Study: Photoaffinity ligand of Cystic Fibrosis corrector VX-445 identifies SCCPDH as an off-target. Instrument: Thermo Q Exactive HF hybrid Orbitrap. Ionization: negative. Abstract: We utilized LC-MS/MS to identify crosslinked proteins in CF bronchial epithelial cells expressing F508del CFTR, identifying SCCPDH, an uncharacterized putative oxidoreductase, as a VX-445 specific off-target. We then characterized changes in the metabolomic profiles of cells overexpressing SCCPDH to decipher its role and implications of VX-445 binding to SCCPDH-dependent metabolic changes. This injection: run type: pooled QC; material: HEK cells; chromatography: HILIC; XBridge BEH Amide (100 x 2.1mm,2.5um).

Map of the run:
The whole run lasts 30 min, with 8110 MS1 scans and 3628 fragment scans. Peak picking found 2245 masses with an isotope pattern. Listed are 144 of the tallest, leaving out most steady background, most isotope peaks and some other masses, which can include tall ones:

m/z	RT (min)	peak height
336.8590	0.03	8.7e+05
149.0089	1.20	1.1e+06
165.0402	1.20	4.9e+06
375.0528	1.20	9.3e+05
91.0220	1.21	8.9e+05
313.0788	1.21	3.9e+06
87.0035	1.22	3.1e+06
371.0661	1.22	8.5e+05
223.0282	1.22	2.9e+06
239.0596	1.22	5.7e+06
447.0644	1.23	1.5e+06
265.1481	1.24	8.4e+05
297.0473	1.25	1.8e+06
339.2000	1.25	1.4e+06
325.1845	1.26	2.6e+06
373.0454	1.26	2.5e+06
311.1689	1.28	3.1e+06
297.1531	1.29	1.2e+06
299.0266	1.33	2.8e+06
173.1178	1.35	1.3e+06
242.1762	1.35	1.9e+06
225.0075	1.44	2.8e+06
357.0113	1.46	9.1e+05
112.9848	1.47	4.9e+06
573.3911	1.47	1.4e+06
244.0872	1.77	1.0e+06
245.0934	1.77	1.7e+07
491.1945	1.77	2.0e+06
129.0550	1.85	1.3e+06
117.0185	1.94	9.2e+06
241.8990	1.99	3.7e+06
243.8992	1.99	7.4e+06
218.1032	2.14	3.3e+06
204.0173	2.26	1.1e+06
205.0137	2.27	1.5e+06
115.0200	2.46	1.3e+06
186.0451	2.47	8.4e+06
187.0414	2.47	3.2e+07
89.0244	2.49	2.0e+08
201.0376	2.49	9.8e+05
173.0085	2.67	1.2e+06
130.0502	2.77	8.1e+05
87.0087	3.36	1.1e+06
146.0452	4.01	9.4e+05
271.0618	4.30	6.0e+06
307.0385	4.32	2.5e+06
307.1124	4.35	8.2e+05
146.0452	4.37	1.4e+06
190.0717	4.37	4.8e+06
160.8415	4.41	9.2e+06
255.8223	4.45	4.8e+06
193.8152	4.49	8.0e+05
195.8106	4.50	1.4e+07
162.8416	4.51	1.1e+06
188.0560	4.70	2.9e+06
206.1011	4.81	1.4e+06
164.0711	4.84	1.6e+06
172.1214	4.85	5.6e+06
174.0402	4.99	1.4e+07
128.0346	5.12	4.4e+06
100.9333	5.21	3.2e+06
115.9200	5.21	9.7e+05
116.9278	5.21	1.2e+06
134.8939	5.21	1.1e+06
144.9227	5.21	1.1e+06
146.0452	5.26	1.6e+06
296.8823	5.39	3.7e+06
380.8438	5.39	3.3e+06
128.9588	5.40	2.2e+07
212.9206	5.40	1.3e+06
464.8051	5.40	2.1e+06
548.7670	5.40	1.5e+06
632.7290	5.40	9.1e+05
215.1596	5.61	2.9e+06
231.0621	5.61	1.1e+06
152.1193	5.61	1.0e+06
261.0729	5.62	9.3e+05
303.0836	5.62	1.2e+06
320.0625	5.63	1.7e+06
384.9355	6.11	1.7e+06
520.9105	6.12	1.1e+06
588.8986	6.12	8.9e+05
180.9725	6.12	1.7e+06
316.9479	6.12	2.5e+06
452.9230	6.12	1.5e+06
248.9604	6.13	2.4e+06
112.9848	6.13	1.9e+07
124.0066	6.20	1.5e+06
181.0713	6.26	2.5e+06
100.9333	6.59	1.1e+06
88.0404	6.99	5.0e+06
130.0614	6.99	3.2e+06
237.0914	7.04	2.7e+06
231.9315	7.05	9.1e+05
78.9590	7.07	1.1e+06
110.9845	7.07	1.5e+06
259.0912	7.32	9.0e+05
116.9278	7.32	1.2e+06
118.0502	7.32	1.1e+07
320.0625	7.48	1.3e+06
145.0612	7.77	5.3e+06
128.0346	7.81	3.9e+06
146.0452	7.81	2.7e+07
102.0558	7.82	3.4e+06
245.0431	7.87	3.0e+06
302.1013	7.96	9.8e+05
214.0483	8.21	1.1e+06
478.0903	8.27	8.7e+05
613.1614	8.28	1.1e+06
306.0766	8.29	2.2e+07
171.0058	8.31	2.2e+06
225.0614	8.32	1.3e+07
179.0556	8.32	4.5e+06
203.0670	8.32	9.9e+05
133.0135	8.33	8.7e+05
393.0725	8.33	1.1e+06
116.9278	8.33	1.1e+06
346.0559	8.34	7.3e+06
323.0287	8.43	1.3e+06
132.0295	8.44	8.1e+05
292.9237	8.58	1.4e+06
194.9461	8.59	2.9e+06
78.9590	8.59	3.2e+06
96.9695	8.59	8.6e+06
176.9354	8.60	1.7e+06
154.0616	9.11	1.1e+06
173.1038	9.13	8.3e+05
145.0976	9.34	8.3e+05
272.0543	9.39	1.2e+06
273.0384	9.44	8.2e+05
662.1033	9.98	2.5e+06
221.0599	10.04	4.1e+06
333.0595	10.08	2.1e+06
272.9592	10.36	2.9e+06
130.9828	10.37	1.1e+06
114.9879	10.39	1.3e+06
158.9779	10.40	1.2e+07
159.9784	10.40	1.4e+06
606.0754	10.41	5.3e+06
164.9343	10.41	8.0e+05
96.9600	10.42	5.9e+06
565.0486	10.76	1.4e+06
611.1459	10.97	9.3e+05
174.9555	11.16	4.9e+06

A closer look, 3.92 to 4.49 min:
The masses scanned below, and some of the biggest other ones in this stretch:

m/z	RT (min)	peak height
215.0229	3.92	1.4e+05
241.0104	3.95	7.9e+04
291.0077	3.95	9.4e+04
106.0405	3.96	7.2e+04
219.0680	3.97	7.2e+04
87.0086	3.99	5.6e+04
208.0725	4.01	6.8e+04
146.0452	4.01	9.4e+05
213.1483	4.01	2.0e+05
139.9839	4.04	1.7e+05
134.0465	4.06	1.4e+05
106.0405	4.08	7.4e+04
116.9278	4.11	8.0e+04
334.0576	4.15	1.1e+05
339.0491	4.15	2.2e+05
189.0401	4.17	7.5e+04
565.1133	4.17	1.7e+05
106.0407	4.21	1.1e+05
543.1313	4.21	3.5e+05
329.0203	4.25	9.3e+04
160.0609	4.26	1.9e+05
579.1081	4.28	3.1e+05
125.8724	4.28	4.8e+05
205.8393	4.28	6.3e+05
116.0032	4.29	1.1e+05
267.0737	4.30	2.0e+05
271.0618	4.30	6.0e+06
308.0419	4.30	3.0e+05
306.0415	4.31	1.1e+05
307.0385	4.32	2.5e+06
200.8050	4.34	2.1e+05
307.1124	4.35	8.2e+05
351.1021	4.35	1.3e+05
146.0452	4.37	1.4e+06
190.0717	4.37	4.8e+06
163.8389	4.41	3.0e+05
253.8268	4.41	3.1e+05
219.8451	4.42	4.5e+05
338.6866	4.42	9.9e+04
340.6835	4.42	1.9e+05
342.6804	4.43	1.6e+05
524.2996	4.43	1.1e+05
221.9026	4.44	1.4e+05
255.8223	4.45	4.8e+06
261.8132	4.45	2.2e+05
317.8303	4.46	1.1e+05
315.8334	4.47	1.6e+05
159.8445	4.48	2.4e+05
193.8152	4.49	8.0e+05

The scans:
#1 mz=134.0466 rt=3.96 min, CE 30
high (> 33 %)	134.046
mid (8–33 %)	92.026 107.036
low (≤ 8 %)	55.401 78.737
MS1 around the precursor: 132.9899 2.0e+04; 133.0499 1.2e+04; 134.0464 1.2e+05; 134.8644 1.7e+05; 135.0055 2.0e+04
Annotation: Composition C5H4N5-; not identified further. This scan alone may not settle the call.
Assigned peaks: 134.046 precursor | 107.036 C4H3N4- loss of HCN | 92.026 C4H2N3- loss of CH2N2

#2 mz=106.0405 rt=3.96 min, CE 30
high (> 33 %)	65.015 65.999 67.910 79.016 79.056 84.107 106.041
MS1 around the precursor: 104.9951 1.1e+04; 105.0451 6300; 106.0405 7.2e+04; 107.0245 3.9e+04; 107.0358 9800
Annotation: Composition C5H4N3-; not identified further. This scan alone may not settle the call.

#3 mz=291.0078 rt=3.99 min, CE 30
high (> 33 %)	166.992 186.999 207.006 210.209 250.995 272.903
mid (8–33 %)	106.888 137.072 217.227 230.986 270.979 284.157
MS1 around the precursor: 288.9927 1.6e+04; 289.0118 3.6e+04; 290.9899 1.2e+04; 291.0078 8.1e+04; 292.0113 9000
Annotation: Losses from the precursor: C2H4O2 to 230.986.

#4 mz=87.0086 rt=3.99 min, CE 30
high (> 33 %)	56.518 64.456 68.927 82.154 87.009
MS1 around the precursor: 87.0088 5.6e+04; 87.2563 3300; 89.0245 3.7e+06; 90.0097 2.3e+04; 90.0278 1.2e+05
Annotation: Best ion formula, uncertain: C3H3O3-. This scan alone may not settle the call. Much of the strong signal is not assigned to this ion.

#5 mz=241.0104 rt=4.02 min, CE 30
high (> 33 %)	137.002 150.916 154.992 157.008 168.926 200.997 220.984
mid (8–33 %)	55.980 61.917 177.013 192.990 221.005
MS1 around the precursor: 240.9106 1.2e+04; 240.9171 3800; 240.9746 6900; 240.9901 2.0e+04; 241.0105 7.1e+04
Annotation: Best ion formula, uncertain: C6H4F7O2-. This scan alone may not settle the call.

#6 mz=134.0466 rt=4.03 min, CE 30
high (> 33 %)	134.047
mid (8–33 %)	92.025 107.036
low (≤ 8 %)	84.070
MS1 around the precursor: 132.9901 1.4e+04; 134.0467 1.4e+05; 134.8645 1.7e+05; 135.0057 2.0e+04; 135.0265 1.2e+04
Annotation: Composition C5H4N5-; not identified further.
Assigned peaks: 134.047 precursor | 107.036 C4H3N4- loss of HCN | 92.025 C4H2N3- loss of CH2N2

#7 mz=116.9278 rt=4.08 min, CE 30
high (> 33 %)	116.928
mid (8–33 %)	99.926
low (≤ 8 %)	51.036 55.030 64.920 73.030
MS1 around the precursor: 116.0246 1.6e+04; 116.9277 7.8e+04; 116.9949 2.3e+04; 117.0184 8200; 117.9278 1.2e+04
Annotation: Unknown.

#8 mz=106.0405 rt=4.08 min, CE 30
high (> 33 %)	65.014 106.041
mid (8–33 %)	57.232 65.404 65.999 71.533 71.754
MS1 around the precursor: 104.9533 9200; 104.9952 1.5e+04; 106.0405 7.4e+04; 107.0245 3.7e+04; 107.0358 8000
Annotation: Ion C5H4N3-, likely [M-H]- of C5H5N3; structure open.

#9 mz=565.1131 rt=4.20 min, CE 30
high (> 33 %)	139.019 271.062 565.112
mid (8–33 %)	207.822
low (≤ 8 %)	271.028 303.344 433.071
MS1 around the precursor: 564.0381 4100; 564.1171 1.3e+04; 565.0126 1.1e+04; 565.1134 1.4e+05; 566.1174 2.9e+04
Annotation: Formula candidates: C24H25N2O12S- 0.35.

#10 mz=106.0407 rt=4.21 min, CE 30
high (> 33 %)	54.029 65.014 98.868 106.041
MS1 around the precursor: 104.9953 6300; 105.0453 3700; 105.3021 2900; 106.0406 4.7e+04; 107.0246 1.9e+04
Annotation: Ion C5H4N3-, likely [M-H]- of C5H5N3; structure open.
Assigned peaks: 106.041 precursor | 65.014 C3HN2- loss of C2H3N

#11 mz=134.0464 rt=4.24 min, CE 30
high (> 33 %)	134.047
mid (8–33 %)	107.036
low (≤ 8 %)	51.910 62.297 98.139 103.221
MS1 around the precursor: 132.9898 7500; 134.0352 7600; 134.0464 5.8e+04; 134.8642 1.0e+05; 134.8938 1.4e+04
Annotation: Composition C5H4N5-; not identified further. This scan alone may not settle the call.

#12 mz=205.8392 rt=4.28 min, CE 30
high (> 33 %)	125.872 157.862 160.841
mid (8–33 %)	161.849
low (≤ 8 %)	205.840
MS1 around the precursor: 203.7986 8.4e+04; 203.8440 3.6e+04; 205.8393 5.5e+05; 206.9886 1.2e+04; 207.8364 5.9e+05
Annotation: Likely inorganic or metal-containing ion.

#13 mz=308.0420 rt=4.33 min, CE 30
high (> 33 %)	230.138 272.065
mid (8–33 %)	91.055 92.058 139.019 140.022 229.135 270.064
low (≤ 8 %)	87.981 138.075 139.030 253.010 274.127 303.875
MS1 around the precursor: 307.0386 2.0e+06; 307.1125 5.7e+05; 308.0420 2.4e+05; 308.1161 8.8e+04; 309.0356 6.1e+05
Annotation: Losses from the precursor: HCl to 272.065.

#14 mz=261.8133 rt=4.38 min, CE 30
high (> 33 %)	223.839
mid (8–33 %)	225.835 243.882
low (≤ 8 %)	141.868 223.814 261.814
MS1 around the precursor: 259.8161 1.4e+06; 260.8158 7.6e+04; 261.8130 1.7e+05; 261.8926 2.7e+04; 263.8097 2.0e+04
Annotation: Likely inorganic or metal-containing ion.

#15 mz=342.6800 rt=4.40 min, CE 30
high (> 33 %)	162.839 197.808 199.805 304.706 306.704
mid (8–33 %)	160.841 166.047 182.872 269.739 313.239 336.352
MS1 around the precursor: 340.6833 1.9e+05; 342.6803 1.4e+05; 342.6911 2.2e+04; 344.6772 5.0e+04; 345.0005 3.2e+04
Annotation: Likely inorganic or metal-containing ion.

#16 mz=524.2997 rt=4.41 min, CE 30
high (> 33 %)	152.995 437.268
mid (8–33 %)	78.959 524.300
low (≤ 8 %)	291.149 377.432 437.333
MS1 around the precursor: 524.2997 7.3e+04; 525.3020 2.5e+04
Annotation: [M-H]- of LPS 18:0, C24H48NO9P.
Assigned peaks: 524.300 precursor | 437.268 C21H42O7P- loss of C3H5NO2 | 152.995 C3H6O5P- | 78.959 O3P-

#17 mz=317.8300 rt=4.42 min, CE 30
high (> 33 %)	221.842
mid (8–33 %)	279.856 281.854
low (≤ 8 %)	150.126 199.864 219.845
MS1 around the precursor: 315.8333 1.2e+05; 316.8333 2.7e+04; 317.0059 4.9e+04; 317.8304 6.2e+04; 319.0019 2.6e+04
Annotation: Likely inorganic or metal-containing ion.

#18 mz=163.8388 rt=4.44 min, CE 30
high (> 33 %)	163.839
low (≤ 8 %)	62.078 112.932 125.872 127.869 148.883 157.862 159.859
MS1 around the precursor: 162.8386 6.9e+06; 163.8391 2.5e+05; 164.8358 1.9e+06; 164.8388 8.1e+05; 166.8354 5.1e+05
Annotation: Likely inorganic or metal-containing ion.

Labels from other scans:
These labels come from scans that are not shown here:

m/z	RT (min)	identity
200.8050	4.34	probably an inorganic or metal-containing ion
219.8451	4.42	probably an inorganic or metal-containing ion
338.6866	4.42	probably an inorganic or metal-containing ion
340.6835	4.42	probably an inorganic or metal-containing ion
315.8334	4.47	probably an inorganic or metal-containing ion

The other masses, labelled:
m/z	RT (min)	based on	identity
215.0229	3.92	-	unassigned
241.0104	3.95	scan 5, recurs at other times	tentatively C6H4F7O2- (perhaps background, or a peak's tail)
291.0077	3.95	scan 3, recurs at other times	unassigned (perhaps background, or a peak's tail)
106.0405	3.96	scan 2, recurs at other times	probably C5H4N3- (perhaps background, or a peak's tail)
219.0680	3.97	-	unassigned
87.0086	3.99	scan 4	tentatively C3H3O3- (the spectrum may be mixed)
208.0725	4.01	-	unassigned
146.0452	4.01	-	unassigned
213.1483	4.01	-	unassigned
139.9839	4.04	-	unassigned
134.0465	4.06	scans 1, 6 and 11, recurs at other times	probably C5H4N5- (perhaps background, or a peak's tail)
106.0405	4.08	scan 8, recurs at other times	probably C5H5N3 [M-H]- (perhaps background, or a peak's tail)
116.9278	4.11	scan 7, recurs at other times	unassigned (perhaps background, or a peak's tail)
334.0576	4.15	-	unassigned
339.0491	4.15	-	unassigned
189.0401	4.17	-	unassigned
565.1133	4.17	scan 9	unassigned
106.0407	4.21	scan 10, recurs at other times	probably C5H5N3 [M-H]- (perhaps background, or a peak's tail)
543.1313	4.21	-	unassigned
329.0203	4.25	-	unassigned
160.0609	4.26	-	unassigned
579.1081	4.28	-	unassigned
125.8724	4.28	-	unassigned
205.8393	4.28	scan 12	probably an inorganic or metal-containing ion
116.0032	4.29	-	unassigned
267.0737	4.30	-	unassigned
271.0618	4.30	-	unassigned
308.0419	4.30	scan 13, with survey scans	probably an isotope peak of 307.0385
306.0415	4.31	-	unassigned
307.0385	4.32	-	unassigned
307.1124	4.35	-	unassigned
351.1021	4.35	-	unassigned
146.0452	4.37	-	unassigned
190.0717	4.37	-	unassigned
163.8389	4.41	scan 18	probably an inorganic or metal-containing ion
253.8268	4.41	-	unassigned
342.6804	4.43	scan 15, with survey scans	probably an isotope peak of 340.6835
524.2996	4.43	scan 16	LPS 18:0, C24H48NO9P [M-H]-
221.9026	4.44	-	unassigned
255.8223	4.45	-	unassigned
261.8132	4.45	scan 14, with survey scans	probably an isotope peak of 259.8162
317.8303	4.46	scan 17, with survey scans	probably an isotope peak of 315.8334
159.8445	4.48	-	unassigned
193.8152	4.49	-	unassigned